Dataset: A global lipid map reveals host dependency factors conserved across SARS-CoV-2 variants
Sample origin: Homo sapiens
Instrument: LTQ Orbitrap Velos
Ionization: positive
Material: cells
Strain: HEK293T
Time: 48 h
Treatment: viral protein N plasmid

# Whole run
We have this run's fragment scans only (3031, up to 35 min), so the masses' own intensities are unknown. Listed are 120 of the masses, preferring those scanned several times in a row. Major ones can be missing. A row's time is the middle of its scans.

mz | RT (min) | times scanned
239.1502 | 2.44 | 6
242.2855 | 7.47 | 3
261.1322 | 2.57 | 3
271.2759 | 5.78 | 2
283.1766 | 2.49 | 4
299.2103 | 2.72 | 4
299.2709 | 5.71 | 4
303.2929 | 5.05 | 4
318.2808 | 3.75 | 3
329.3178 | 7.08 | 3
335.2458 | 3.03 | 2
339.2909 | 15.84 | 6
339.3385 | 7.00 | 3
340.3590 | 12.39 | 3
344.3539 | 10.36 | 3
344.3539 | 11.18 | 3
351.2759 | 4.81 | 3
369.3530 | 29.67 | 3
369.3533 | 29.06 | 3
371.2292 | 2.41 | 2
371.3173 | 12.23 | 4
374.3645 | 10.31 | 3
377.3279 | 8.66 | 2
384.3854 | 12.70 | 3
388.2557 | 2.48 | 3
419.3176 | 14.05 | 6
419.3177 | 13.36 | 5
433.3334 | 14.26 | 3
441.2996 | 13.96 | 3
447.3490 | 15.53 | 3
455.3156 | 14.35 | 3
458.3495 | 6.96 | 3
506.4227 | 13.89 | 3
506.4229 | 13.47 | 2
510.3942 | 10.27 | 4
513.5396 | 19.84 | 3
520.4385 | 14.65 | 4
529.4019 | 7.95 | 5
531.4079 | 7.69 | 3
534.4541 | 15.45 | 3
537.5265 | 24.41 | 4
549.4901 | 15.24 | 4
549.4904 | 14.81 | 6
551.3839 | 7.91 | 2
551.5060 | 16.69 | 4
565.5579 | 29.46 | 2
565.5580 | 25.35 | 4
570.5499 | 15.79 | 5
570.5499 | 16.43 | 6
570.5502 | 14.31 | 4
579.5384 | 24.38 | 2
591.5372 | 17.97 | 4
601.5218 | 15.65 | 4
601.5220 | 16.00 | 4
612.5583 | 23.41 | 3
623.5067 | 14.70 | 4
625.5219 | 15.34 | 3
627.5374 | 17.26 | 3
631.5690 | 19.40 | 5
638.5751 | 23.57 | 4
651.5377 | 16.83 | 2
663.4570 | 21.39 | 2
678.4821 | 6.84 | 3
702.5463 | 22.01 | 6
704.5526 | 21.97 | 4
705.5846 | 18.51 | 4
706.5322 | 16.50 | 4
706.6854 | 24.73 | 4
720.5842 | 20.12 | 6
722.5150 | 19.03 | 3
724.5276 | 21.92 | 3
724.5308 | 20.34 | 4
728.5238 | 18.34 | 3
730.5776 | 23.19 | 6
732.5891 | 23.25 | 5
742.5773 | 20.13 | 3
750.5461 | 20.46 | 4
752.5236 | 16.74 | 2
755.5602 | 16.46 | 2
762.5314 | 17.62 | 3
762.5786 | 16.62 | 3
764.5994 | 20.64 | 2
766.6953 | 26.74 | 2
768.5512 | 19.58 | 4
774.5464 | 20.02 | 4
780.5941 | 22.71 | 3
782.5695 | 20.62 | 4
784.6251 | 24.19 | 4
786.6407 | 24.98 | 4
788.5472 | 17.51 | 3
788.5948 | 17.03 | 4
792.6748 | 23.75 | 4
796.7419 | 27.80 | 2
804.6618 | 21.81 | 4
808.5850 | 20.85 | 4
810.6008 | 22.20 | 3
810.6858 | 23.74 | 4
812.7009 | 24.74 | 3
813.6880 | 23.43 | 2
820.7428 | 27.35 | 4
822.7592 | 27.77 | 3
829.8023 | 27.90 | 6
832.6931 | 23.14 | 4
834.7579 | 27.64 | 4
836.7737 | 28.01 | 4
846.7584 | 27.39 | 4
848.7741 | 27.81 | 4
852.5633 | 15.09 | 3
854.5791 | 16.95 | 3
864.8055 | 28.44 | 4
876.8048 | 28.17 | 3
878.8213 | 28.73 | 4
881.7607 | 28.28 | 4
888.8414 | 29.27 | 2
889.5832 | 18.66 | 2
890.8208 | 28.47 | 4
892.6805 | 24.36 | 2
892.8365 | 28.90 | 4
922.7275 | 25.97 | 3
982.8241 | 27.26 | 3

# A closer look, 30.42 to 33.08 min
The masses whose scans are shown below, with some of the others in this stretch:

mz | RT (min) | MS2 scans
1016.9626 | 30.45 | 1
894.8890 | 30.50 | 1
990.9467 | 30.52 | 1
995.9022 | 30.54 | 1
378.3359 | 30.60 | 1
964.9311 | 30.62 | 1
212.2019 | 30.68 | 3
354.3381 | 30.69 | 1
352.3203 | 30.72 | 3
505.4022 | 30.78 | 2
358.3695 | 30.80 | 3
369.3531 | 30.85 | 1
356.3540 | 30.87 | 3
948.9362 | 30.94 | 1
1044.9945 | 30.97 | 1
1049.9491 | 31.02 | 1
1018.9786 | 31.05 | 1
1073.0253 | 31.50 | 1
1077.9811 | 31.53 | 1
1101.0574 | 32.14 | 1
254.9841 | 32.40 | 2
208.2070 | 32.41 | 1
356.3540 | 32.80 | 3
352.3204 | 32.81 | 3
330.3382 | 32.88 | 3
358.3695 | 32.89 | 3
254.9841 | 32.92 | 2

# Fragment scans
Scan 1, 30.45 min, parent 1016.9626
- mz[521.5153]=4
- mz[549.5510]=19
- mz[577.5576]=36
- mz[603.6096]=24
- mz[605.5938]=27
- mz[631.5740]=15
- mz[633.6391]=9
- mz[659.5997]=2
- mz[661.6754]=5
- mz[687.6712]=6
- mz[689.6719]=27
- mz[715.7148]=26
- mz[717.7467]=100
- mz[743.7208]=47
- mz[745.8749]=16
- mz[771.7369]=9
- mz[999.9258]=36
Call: Best ion formula, uncertain: C65H126NO6+.

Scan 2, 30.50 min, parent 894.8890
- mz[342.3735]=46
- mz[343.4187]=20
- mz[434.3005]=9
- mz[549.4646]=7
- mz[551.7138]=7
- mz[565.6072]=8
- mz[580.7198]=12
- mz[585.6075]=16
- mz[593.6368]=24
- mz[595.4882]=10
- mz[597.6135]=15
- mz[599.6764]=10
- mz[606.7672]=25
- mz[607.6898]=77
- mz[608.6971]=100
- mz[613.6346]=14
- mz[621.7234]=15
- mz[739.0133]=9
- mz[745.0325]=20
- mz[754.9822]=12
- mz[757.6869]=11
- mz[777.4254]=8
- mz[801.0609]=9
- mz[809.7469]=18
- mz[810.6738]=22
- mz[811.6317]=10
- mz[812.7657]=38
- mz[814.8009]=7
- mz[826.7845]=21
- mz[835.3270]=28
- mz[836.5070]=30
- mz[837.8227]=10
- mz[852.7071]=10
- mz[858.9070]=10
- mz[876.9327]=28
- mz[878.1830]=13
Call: Best ion formula, uncertain: C57H116NO5+. This scan alone may not settle the call.

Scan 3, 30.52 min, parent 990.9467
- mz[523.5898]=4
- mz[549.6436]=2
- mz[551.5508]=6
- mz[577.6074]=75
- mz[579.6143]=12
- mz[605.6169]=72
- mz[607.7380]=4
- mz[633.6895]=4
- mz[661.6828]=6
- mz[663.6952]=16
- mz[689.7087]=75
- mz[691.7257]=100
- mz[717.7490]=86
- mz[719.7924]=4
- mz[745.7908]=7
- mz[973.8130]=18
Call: Best ion formula, uncertain: C63H124NO6+.

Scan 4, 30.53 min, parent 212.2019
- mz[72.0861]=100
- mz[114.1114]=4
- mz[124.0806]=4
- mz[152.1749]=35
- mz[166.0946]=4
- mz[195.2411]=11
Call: Best ion formula, uncertain: C13H26NO+. Some main peaks are unassigned, so the spectrum may be mixed.

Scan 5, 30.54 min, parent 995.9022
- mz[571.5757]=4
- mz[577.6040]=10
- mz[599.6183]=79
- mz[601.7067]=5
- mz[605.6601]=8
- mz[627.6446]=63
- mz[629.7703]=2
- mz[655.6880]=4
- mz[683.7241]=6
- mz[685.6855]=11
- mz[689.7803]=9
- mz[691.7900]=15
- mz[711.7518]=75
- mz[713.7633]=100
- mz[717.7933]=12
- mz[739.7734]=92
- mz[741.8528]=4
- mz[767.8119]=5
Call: Best ion formula, uncertain: C65H119O6+. This scan alone may not settle the call.

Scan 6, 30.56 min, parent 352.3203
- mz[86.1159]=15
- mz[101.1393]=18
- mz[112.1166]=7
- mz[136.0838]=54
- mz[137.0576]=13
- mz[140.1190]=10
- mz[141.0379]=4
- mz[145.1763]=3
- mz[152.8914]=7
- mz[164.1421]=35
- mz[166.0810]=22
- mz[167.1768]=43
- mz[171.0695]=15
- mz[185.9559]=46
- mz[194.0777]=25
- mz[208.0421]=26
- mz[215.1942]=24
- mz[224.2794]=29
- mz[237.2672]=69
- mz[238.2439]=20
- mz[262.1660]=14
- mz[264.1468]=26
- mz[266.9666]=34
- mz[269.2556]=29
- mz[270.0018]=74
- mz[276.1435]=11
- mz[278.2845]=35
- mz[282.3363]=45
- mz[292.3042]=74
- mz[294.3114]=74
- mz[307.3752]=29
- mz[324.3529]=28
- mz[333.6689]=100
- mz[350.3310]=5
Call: Best ion formula, uncertain: C20H43NNaO2+. Another ion of the same compound would help confirm this. Some main peaks are unassigned, so the spectrum may be mixed.

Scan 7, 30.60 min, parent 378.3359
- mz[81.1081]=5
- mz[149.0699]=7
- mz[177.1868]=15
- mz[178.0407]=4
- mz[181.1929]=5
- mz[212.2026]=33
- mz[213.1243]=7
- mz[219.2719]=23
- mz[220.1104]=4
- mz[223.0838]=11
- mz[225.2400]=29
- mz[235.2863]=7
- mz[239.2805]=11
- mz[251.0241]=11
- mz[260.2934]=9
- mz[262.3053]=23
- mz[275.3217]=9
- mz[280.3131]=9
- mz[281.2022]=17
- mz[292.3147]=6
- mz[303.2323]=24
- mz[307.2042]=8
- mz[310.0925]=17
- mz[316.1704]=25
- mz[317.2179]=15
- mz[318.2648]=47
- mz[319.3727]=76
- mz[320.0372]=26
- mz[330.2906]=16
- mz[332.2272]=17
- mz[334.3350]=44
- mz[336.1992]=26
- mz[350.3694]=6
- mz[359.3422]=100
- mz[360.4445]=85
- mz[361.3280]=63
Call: Ion formula C22H45NNaO2+; adduct and structure open. Another ion of the same compound would help confirm this. Some main peaks are unassigned, so the spectrum may be mixed.

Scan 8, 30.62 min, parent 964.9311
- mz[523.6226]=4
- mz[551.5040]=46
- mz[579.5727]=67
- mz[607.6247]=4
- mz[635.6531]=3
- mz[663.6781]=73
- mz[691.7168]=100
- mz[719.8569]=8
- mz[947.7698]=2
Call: Best ion formula, uncertain: C61H122NO6+.

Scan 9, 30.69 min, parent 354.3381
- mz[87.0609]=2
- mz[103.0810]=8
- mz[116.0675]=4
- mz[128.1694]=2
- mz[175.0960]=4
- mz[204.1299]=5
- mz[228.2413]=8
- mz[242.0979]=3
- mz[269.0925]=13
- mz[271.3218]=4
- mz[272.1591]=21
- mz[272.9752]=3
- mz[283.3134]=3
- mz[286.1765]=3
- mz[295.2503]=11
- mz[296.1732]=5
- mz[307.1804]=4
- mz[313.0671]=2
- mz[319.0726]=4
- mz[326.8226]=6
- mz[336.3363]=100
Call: Best ion formula, uncertain: C22H44NO2+. This scan alone may not settle the call. Some main peaks are unassigned, so the spectrum may be mixed.

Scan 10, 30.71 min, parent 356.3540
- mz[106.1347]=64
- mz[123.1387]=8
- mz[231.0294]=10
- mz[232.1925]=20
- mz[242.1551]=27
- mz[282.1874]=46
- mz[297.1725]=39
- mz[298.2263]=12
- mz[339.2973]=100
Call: Ion formula C22H46NO2+; adduct and structure open. Some main peaks are unassigned, so the spectrum may be mixed.

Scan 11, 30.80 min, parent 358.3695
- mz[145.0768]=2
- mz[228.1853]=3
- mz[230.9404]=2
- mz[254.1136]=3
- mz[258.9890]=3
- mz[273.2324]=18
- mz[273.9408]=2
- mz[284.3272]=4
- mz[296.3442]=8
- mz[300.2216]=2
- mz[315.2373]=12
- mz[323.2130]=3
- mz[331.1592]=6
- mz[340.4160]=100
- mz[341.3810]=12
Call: Best ion formula, uncertain: C22H48NO2+. Some main peaks are unassigned, so the spectrum may be mixed.

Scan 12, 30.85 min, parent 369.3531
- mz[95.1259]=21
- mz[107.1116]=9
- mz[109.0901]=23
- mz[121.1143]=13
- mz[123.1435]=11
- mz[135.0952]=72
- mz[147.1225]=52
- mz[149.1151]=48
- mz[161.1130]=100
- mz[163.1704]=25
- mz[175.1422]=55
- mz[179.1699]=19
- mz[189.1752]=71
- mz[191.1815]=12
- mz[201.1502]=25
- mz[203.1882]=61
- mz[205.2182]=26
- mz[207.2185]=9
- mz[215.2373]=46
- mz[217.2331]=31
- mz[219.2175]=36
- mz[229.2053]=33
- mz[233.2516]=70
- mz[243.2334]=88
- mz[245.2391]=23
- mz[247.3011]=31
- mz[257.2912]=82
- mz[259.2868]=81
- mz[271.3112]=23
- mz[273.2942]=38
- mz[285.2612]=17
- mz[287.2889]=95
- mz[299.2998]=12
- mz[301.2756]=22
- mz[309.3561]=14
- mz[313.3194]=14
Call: Ion formula C27H45+; adduct and structure open. This scan alone may not settle the call. Some main peaks are unassigned, so the spectrum may be mixed.

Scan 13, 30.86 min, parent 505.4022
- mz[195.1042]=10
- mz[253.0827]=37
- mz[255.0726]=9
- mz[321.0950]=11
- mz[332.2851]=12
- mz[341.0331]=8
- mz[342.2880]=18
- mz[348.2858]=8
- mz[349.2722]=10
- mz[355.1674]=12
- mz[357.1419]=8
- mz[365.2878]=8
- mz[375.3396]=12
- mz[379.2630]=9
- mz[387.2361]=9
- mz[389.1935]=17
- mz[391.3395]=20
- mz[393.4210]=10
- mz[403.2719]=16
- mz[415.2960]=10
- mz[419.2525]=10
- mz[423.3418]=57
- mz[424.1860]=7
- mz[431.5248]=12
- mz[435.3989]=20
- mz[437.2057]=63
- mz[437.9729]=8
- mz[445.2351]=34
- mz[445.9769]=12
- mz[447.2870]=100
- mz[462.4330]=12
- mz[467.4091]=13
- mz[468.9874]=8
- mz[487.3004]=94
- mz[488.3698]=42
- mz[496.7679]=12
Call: Best ion formula, uncertain: C30H53N2O4+. This scan alone may not settle the call. Some main peaks are unassigned, so the spectrum may be mixed.

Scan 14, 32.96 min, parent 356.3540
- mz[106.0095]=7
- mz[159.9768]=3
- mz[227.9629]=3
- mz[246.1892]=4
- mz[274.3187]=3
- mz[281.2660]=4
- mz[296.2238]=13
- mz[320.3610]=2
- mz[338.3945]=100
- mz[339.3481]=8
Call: Best ion formula, uncertain: C22H46NO2+. Some main peaks are unassigned, so the spectrum may be mixed.

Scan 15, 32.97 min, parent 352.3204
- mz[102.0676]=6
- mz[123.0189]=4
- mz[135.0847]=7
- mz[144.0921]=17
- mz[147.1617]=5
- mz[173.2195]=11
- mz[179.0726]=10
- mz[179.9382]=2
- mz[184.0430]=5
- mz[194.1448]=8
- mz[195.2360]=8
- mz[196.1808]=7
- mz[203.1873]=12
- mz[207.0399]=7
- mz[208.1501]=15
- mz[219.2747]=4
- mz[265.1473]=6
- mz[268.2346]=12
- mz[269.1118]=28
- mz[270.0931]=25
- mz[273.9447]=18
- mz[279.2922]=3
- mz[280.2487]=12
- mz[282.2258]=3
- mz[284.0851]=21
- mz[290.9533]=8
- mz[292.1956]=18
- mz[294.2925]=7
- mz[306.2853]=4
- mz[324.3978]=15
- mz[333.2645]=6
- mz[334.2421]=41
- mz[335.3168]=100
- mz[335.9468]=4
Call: Best ion formula, uncertain: C20H43NNaO2+. Another ion of the same compound would help confirm this. Some main peaks are unassigned, so the spectrum may be mixed.

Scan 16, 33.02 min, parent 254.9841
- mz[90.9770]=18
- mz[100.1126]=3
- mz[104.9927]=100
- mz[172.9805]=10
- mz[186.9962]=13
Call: Reads as salt cluster ion (C5H7O6Na4+). (p = 0.97)

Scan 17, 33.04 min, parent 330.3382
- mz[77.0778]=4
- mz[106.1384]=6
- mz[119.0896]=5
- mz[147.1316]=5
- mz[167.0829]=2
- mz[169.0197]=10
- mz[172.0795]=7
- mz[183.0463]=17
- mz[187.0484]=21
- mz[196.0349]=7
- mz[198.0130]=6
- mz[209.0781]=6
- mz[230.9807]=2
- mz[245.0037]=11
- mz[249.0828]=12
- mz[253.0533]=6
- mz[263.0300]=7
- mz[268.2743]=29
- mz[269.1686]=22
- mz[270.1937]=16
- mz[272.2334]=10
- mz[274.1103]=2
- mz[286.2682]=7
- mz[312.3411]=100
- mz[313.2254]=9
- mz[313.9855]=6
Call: Best ion formula, uncertain: C20H44NO2+. Some main peaks are unassigned, so the spectrum may be mixed.

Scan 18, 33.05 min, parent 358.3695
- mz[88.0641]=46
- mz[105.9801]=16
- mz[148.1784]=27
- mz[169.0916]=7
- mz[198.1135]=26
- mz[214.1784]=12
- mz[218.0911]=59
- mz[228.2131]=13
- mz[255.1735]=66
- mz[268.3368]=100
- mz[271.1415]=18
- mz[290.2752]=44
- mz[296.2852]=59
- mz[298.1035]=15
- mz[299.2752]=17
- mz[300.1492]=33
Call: Best ion formula, uncertain: C22H48NO2+.

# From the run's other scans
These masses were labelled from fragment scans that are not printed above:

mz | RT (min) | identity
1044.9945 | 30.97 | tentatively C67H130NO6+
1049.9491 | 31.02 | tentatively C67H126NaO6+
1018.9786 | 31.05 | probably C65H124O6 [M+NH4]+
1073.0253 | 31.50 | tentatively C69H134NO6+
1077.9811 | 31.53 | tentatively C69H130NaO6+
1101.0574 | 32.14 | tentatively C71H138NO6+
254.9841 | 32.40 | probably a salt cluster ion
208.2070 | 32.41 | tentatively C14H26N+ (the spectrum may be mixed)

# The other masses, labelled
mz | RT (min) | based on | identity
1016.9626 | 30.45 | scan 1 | tentatively C65H126NO6+
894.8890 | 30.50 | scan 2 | tentatively C57H116NO5+
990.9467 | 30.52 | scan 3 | tentatively C63H124NO6+
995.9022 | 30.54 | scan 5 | tentatively C65H119O6+
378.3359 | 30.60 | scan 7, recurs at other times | probably C22H45NNaO2+ (the spectrum may be mixed) (perhaps background, or a peak's tail)
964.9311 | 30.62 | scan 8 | tentatively C61H122NO6+
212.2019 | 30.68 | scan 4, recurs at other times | tentatively C13H26NO+ (the spectrum may be mixed) (perhaps background, or a peak's tail)
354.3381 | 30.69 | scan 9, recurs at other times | tentatively C22H44NO2+ (the spectrum may be mixed) (perhaps background, or a peak's tail)
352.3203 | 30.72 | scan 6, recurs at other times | tentatively C20H43NNaO2+ (the spectrum may be mixed) (perhaps background, or a peak's tail)
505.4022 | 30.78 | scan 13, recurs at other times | tentatively C30H53N2O4+ (the spectrum may be mixed) (perhaps background, or a peak's tail)
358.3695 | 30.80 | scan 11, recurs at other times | tentatively C22H48NO2+ (the spectrum may be mixed) (perhaps background, or a peak's tail)
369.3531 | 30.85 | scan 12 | probably C27H45+ (the spectrum may be mixed)
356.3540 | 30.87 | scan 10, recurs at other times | probably C22H46NO2+ (the spectrum may be mixed) (perhaps background, or a peak's tail)
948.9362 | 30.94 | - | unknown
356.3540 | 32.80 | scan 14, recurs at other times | tentatively C22H46NO2+ (the spectrum may be mixed) (perhaps background, or a peak's tail)
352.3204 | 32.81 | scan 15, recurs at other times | tentatively C20H43NNaO2+ (the spectrum may be mixed) (perhaps background, or a peak's tail)
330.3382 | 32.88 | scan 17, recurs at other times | tentatively C20H44NO2+ (the spectrum may be mixed) (perhaps background, or a peak's tail)
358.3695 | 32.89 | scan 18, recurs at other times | tentatively C22H48NO2+ (perhaps background, or a peak's tail)
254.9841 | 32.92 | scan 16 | probably a salt cluster ion